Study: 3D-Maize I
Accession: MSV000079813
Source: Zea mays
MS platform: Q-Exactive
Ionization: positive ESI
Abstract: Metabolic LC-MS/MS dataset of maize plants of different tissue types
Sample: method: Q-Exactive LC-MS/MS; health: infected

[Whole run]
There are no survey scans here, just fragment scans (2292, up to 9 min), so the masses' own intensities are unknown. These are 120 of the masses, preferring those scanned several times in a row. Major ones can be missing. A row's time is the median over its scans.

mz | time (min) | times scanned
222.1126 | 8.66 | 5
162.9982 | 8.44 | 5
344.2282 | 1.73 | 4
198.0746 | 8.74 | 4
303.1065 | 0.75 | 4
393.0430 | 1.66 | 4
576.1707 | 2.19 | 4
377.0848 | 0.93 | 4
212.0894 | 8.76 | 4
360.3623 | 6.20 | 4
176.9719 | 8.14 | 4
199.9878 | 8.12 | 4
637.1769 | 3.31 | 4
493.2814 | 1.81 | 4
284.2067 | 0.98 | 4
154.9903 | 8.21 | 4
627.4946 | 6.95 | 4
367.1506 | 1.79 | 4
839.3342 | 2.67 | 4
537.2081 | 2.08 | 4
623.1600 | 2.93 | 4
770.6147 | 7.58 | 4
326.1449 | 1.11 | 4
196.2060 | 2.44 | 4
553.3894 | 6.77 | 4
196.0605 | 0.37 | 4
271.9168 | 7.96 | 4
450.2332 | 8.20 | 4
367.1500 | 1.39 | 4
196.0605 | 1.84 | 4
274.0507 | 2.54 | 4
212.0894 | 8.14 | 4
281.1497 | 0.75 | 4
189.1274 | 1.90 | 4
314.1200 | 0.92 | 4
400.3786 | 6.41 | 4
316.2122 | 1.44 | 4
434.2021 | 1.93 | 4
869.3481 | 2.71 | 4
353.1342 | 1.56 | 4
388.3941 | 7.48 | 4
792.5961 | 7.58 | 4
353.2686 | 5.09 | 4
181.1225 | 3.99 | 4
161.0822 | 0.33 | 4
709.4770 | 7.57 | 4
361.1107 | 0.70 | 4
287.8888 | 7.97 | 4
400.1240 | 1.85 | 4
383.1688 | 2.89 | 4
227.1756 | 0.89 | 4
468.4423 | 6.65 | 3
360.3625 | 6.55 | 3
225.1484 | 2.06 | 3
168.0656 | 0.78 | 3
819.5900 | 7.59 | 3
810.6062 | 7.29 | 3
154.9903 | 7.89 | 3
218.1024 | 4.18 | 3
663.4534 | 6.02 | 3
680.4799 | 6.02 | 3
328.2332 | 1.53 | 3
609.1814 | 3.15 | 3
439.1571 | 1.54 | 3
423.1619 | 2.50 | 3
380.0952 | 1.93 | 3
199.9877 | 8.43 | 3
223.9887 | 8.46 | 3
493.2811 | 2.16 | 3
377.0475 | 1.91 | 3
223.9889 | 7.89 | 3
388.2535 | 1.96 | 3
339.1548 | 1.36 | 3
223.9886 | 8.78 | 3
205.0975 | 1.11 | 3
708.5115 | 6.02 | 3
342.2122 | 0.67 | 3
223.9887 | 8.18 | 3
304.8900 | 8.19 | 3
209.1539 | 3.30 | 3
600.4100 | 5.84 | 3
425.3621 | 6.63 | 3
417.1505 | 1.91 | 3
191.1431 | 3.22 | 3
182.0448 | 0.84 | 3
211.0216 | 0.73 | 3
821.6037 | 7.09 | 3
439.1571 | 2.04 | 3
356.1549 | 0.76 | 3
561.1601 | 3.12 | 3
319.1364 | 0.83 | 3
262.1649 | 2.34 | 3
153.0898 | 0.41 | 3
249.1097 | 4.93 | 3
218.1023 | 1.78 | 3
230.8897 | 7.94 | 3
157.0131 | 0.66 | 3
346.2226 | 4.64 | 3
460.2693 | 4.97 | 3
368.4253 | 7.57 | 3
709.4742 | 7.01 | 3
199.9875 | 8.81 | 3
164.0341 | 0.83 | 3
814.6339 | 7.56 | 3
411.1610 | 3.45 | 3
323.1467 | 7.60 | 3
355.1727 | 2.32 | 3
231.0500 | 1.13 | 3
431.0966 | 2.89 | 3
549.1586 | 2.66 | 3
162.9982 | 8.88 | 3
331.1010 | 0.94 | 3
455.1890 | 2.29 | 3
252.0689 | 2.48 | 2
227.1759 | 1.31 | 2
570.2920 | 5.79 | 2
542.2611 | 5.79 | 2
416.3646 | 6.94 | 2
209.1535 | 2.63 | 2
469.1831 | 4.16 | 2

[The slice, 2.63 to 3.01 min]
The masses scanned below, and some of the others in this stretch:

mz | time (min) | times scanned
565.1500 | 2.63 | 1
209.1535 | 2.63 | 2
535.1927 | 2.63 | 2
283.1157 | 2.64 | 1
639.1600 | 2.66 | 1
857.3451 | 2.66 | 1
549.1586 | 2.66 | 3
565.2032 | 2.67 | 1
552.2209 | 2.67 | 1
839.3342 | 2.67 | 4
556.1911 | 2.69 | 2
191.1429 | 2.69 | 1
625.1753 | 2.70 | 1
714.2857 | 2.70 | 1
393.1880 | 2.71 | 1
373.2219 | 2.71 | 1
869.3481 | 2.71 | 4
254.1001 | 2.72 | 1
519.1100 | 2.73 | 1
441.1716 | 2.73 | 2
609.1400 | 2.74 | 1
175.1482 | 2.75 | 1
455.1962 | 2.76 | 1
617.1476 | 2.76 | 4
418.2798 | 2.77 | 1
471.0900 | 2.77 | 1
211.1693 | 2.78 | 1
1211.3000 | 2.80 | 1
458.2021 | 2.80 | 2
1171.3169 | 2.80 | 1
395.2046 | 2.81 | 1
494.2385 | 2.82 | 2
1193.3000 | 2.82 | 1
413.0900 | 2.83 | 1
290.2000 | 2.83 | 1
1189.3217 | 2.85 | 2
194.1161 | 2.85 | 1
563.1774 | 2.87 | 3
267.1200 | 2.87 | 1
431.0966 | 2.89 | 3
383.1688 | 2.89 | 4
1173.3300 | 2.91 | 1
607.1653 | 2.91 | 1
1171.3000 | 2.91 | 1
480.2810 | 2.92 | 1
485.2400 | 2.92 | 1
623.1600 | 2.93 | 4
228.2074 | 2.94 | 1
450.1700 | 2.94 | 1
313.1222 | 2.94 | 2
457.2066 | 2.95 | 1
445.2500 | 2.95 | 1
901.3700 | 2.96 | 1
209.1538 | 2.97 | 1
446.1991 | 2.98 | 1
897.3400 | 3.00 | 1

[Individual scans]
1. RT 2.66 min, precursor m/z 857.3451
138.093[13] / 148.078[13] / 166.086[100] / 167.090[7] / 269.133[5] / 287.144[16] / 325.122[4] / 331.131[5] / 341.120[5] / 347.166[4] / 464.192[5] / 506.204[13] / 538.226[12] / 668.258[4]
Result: Ion formula probably C41H53N4O16+. Class: Tetrapyrroles and derivatives.
Fragment ions:
538.226: C21H36N3O13+
506.204: C25H32NO10+
464.192: C23H30NO9+
331.131: C17H19N2O5+
269.133: C21H17+
166.086: C9H12NO2+

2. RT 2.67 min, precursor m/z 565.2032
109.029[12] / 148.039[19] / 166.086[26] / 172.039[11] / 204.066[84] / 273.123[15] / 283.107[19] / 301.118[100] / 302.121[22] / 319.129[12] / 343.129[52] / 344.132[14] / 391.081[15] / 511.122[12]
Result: Ion formula probably C26H33N2O12+.
Fragment ions:
343.129: C18H19N2O5+
319.129: C16H19N2O5+
301.118: C16H17N2O4+
283.107: C16H15N2O3+
273.123: C15H17N2O3+
204.066: C11H10NO3+
172.039: C10H6NO2+
166.086: C9H12NO2+
148.039: C8H6NO2+
109.029: C6H5O2+

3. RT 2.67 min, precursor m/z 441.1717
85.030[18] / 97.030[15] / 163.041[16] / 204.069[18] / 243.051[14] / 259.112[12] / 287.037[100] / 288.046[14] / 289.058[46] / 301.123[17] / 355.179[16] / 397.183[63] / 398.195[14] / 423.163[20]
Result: Mass differences fit H2O to 423.163, CO2 to 397.183. Formula: undetermined. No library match.

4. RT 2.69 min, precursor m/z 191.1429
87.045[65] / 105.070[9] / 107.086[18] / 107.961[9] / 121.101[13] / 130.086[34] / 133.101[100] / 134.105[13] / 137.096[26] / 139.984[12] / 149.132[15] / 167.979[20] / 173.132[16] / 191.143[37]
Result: Ion formula C13H19O+; adduct and structure open. This scan alone may not settle the call.
Ranked candidates for C13H18O [M+H]+:
4-(2,6,6-trimethylcyclohex-2-en-1-ylidene)but-3-en-2-one, CC(=O)C=C=C1C(C)=CCCC1(C)C: 29%
4-[(E)-but-2-enylidene]-3,5,5-trimethylcyclohex-2-en-1-one, CC=CC=C1C(C)=CC(=O)CC1(C)C: 6%
none of these: 65%
Fragment ions:
191.143: C13H19O+ precursor
173.132: C13H17+ (loss of H2O)
149.132: C11H17+ (loss of C2H2O)
137.096: C9H13O+ (loss of C4H6)
133.101: C10H13+ (loss of C3H6O)
121.101: C9H13+ (loss of C4H6O)
107.086: C8H11+ (loss of C5H8O)
105.070: C8H9+ (loss of C5H10O)

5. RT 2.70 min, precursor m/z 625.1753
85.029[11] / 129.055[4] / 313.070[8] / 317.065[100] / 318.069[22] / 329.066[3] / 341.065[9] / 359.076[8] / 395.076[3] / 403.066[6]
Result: Level 3: C28H32O16 | [M+H]+ | isorhamnetin-3-O-rutinoside or isomer | COc1cc(-c2oc3cc(O)cc(O)c3c(=O)c2OC2OC(COC3OC(C)C(O)C(O)C3O)C(O)C(O)C2O)ccc1O Alternative with the same formula: Isorhamnetin 3-O-neohesperidoside (COc1cc(-c2oc3cc(O)cc(O)c3c(=O)c2OC2OC(CO)C(O)C(O)C2OC2OC(C)C(O)C(O)C2O)ccc1O).
Fragment ions:
317.065: C16H13O7+
129.055: C6H9O3+
85.029: C4H5O2+

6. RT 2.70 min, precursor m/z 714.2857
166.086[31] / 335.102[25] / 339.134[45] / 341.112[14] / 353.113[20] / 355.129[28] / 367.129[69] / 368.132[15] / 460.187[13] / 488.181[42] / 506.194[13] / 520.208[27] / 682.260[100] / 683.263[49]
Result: C35H44N3O13+; most likely C35H43N3O13 as [M+H]+. No structure assigned.
Fragment ions:
682.260: C34H40N3O12+ (loss of CH4O)
520.208: C28H30N3O7+
506.194: C27H28N3O7+
488.181: C27H26N3O6+
460.187: C26H26N3O5+
367.129: C20H19N2O5+
355.129: C19H19N2O5+
353.113: C19H17N2O5+
341.112: C18H17N2O5+
339.134: C19H19N2O4+
335.102: C19H15N2O4+
166.086: C9H12NO2+

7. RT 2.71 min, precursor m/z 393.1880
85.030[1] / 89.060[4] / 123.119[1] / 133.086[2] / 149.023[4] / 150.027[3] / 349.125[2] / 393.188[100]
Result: Ion formula probably C19H30NaO7+. This ion alone may not settle the call.
Fragment ions:
393.188: C19H30NaO7+ precursor
349.125: C16H22NaO7+ (loss of C3H8)
149.023: C8H5O3+
133.086: C6H13O3+
89.060: C4H9O2+

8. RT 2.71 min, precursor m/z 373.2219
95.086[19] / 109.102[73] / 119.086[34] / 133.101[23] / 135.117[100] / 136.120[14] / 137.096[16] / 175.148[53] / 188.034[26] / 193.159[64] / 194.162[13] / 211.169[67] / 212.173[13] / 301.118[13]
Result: C19H33O7+; most likely C19H32O7 as [M+H]+. No structure assigned.
Ranked candidates for C19H32O7 [M+H]+:
CC1=CC(=O)CC(C)(C)C1CCC(C)OC1OC(CO)C(O)C(O)C1O: 12%
none of these: 88%
Fragment ions:
211.169: C13H23O2+
193.159: C13H21O+
175.148: C13H19+
137.096: C9H13O+
135.117: C10H15+
133.101: C10H13+
119.086: C9H11+
109.102: C8H13+
95.086: C7H11+

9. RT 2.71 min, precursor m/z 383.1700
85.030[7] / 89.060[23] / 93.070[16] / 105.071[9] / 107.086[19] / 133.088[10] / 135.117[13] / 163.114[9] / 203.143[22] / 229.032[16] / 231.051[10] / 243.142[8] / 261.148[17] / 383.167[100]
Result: By mass alone: 135.117 C10H15+, 107.086 C8H11+, 93.070 C7H9+, 89.060 C4H9O2+. Formula: undetermined. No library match.

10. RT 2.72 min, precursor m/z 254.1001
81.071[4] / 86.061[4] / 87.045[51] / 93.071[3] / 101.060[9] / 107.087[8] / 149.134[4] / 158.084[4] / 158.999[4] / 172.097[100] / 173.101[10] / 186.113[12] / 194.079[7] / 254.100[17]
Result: Tentatively 2-[acetyl(2-acetyloxyethyl)amino]ethyl acetate, CC(=O)OCCN(CCOC(C)=O)C(C)=O (C10H17NO5, [M+Na]+).
Ranked candidates for C10H17NO5 [M+Na]+:
2-[acetyl(2-acetyloxyethyl)amino]ethyl acetate, CC(=O)OCCN(CCOC(C)=O)C(C)=O: 62%
none of these: 38%
Fragment ions:
254.100: C10H17NNaO5+ precursor
194.079: C8H13NNaO3+ (loss of C2H4O2)
186.113: C9H16NO3+ (loss of CHNaO2)
172.097: C8H14NO3+ (loss of C2H3NaO2)
101.060: C5H9O2+
87.045: C4H7O2+

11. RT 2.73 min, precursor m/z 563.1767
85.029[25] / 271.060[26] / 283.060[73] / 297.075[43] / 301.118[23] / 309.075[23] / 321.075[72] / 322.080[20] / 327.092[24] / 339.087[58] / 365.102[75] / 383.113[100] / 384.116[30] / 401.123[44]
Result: C27H31O13+; most likely C27H30O13 as [M+H]+. No structure assigned. This scan alone may not settle the call.
Fragment ions:
401.123: C21H21O8+
383.113: C21H19O7+
365.102: C21H17O6+
339.087: C19H15O6+
327.092: C11H19O11+
321.075: C19H13O5+
309.075: C18H13O5+
297.075: C17H13O5+
283.060: C16H11O5+
271.060: C15H11O5+
85.029: C4H5O2+

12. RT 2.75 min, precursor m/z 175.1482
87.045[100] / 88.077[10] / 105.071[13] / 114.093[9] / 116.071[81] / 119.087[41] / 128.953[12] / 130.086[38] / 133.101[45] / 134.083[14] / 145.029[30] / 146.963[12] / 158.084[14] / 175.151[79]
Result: Mass differences fit C3H6 to 133.101. By mass alone: 133.101 C10H13+. Formula: undetermined. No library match.

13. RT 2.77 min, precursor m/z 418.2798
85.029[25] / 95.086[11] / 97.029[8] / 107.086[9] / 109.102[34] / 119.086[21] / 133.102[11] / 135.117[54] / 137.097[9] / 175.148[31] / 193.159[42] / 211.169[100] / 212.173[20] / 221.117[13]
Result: C21H40NO7+; most likely C21H36O7 as [M+NH4]+. No structure assigned.
Fragment ions:
221.117: C13H17O3+
211.169: C13H23O2+
193.159: C13H21O+
175.148: C13H19+
137.097: C9H13O+
135.117: C10H15+
133.102: C10H13+
119.086: C9H11+
109.102: C8H13+
107.086: C8H11+
97.029: C5H5O2+
95.086: C7H11+
85.029: C4H5O2+

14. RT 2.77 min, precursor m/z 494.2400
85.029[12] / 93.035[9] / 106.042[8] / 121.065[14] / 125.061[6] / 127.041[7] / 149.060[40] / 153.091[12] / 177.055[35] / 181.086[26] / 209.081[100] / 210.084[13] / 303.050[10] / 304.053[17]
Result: C25H36NO9+; most likely C25H32O9 as [M+NH4]+. No structure assigned.
Ranked candidates for C25H32O9 [M+NH4]+:
COc1cc(C(OC(C)=O)C(C)Oc2c(OC)cc(C=CCO)cc2OC)cc(OC)c1OC: 12%
none of these: 88%
Fragment ions:
209.081: C11H13O4+
181.086: C10H13O3+
177.055: C10H9O3+
153.091: C9H13O2+
149.060: C9H9O2+
121.065: C8H9O+
85.029: C4H5O2+

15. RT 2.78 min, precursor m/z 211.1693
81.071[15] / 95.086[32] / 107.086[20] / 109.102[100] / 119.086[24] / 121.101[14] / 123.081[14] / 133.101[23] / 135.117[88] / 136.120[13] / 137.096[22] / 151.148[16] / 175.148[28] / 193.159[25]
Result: Ion formula C13H23O2+; adduct and structure open.
Fragment ions:
193.159: C13H21O+ (loss of H2O)
175.148: C13H19+ (loss of 2 H2O)
151.148: C11H19+ (loss of C2H4O2)
137.096: C9H13O+ (loss of C4H10O)
135.117: C10H15+ (loss of C3H8O2)
133.101: C10H13+
123.081: C8H11O+ (loss of C5H12O)
121.101: C9H13+ (loss of C4H10O2)
109.102: C8H13+
107.086: C8H11+
95.086: C7H11+
81.071: C6H9+

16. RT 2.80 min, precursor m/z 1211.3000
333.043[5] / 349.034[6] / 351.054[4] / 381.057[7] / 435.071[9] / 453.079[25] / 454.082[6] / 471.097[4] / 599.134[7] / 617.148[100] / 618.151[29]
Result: Ion formula C54H60NaO30+; adduct and structure open. Some main peaks are unassigned, so the spectrum may be mixed.

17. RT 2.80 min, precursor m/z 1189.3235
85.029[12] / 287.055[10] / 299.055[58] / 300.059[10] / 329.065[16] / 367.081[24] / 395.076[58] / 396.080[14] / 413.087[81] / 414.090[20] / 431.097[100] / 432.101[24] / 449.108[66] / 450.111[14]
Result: Ion formula C54H61O30+; adduct and structure open.
Fragment ions:
449.108: C21H21O11+
431.097: C21H19O10+
413.087: C21H17O9+
395.076: C21H15O8+
367.081: C20H15O7+
329.065: C17H13O7+
299.055: C16H11O6+
287.055: C15H11O6+
85.029: C4H5O2+

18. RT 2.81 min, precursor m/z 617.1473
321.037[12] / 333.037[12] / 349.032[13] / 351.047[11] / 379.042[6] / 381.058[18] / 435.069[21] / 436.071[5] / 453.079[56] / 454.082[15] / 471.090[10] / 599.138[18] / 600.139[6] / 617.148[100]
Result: [M+Na]+ of C27H30O15; probably 2''-O-rhamnosylisoorietin, CC1OC(OC2C(c3c(O)cc4oc(-c5ccc(O)c(O)c5)cc(=O)c4c3O)OC(CO)C(O)C2O)C(O)C(O)C1O or a near isomer.
Ranked candidates for C27H30O15 [M+Na]+:
2''-O-rhamnosylisoorietin, CC1OC(OC2C(c3c(O)cc4oc(-c5ccc(O)c(O)c5)cc(=O)c4c3O)OC(CO)C(O)C2O)C(O)C(O)C1O: 33%
Orientin 2''-O-rhamnoside, CC1OC(OC2C(c3c(O)cc(O)c4c(=O)cc(-c5ccc(O)c(O)c5)oc34)OC(CO)C(O)C2O)C(O)C(O)C1O: 4%
none of these: 63%
Fragment ions:
617.148: C27H30NaO15+ precursor
599.138: C27H28NaO14+ (loss of H2O)
471.090: C21H20NaO11+
453.079: C21H18NaO10+
435.069: C21H16NaO9+
381.058: C18H14NaO8+
379.042: C18H12NaO8+
351.047: C17H12NaO7+
349.032: C17H10NaO7+
333.037: C17H10NaO6+
321.037: C16H10NaO6+

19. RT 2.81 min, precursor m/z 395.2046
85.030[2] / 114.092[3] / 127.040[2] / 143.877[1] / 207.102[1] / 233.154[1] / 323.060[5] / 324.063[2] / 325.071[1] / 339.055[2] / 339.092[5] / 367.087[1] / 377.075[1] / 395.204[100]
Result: Ion formula C19H32NaO7+; adduct and structure open. This ion alone may not settle the call.

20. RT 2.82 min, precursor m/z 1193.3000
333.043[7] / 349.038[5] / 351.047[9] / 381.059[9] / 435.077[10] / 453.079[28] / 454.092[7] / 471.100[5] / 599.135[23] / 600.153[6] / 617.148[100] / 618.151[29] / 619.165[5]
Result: Ion formula probably C54H58NaO29+. This ion alone may not settle the call. Some main peaks are unassigned, so the spectrum may be mixed.

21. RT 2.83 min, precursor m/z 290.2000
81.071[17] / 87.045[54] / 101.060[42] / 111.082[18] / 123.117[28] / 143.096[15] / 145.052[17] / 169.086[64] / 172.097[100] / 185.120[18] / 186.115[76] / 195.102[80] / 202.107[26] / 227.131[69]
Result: By mass alone: 123.117 C9H15+, 87.045 C4H7O2+. Formula: undetermined. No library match.

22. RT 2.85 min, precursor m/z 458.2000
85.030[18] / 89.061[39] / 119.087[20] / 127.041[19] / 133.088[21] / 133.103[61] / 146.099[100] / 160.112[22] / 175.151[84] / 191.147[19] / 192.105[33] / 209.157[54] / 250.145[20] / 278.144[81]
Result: Ion formula probably C21H32NO10+. This scan alone may not settle the call. Some main peaks are unassigned, so the spectrum may be mixed.

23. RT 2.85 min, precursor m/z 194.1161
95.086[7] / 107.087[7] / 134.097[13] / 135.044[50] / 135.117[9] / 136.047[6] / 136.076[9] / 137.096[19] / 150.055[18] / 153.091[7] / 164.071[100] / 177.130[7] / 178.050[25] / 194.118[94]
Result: By mass alone: 136.076 C8H10NO+, 135.117 C10H15+, 134.097 C9H12N+, 95.086 C7H11+. Formula: undetermined. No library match.

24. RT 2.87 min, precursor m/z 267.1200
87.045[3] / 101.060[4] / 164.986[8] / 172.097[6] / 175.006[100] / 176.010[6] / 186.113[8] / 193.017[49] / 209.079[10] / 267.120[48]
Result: Ion formula probably C12H20NaO5+. This scan alone may not settle the call. Some main peaks are unassigned, so the spectrum may be mixed.

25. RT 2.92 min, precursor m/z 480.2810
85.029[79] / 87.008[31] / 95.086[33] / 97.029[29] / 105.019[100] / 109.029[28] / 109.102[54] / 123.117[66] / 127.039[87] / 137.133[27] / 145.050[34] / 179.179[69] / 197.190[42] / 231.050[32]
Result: C22H42NO10+; most likely C22H38O10 as [M+NH4]+. No structure assigned.
Fragment ions:
231.050: C9H11O7+
197.190: C13H25O+
179.179: C13H23+
145.050: C6H9O4+
137.133: C10H17+
127.039: C6H7O3+
123.117: C9H15+
109.102: C8H13+
109.029: C6H5O2+
105.019: C3H5O4+
97.029: C5H5O2+
95.086: C7H11+
87.008: C3H3O3+
85.029: C4H5O2+

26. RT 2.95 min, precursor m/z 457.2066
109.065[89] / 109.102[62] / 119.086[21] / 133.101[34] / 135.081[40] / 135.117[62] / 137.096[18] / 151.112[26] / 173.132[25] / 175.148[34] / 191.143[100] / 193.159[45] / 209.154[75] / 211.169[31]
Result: C22H33O10+; most likely C22H32O10 as [M+H]+. No structure assigned.
Ranked candidates for C22H32O10 [M+H]+:
CC1=CC(=O)CC(C)(C)C1C=CC(C)OC1OC(COC(=O)CC(=O)O)C(O)C(O)C1O (in silico): 17%
none of these: 83%
Fragment ions:
211.169: C13H23O2+
209.154: C13H21O2+
193.159: C13H21O+
191.143: C13H19O+
175.148: C13H19+
173.132: C13H17+
151.112: C10H15O+
137.096: C9H13O+
135.117: C10H15+
135.081: C9H11O+
133.101: C10H13+
119.086: C9H11+
109.102: C8H13+
109.065: C7H9O+

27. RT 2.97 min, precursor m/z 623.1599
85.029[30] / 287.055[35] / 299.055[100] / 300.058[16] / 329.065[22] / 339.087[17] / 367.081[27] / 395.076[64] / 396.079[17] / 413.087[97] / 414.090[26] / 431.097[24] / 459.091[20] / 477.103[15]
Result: C28H31O16+; most likely C28H30O16 as [M+H]+. No structure assigned.
Fragment ions:
477.103: C22H21O12+
459.091: C22H19O11+
431.097: C21H19O10+
413.087: C21H17O9+
395.076: C21H15O8+
367.081: C20H15O7+
339.087: C19H15O6+
329.065: C17H13O7+
299.055: C16H11O6+
287.055: C15H11O6+
85.029: C4H5O2+

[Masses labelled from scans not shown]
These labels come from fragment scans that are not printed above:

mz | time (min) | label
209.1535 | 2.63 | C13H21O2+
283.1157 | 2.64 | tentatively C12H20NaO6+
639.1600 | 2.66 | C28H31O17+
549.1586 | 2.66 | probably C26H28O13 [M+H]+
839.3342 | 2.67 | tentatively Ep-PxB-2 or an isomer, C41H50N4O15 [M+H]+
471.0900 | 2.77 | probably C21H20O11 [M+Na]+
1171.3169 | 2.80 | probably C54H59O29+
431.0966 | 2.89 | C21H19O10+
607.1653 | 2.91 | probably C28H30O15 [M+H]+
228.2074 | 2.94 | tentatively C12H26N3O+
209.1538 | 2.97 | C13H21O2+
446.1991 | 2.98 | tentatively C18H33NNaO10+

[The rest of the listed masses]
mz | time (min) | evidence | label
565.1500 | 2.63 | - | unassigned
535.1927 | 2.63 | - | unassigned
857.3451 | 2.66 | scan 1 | tentatively C41H53N4O16+
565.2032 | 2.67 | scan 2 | tentatively C26H33N2O12+
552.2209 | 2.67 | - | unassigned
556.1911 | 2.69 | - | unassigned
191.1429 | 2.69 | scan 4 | probably C13H19O+
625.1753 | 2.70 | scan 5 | tentatively isorhamnetin-3-O-rutinoside or an isomer, C28H32O16 [M+H]+
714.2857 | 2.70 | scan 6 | probably C35H43N3O13 [M+H]+
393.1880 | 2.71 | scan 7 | tentatively C19H30NaO7+
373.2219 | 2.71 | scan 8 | probably C19H32O7 [M+H]+
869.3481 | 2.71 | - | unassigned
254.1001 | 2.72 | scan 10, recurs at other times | tentatively 2-[acetyl(2-acetyloxyethyl)amino]ethyl acetate, C10H17NO5 [M+Na]+, usually a lab contaminant (perhaps background, or a peak's tail)
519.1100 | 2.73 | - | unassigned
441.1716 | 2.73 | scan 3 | unassigned
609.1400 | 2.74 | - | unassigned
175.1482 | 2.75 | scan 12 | unassigned
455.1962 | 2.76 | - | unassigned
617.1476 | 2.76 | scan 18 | likely 2''-O-rhamnosylisoorietin or an isomer, C27H30O15 [M+Na]+
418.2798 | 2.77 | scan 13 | probably C21H36O7 [M+NH4]+
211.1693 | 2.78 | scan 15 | C13H23O2+
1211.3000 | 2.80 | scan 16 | probably C54H60NaO30+ (the spectrum may be mixed)
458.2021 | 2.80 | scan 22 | tentatively C21H32NO10+ (the spectrum may be mixed)
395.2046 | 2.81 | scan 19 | probably C19H32NaO7+
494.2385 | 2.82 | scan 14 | probably C25H32O9 [M+NH4]+
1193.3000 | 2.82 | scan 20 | tentatively C54H58NaO29+ (the spectrum may be mixed)
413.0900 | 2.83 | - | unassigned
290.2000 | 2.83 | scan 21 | unassigned
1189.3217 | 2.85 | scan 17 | C54H61O30+
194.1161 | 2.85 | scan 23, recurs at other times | unassigned (perhaps background, or a peak's tail)
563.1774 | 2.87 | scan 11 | probably C27H30O13 [M+H]+
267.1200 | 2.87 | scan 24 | tentatively C12H20NaO5+ (the spectrum may be mixed)
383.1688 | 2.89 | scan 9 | unassigned
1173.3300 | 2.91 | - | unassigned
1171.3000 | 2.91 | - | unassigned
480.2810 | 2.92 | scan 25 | probably C22H38O10 [M+NH4]+
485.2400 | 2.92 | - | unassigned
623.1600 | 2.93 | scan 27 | probably C28H30O16 [M+H]+
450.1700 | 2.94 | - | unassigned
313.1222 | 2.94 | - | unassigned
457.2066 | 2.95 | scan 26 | probably C22H32O10 [M+H]+
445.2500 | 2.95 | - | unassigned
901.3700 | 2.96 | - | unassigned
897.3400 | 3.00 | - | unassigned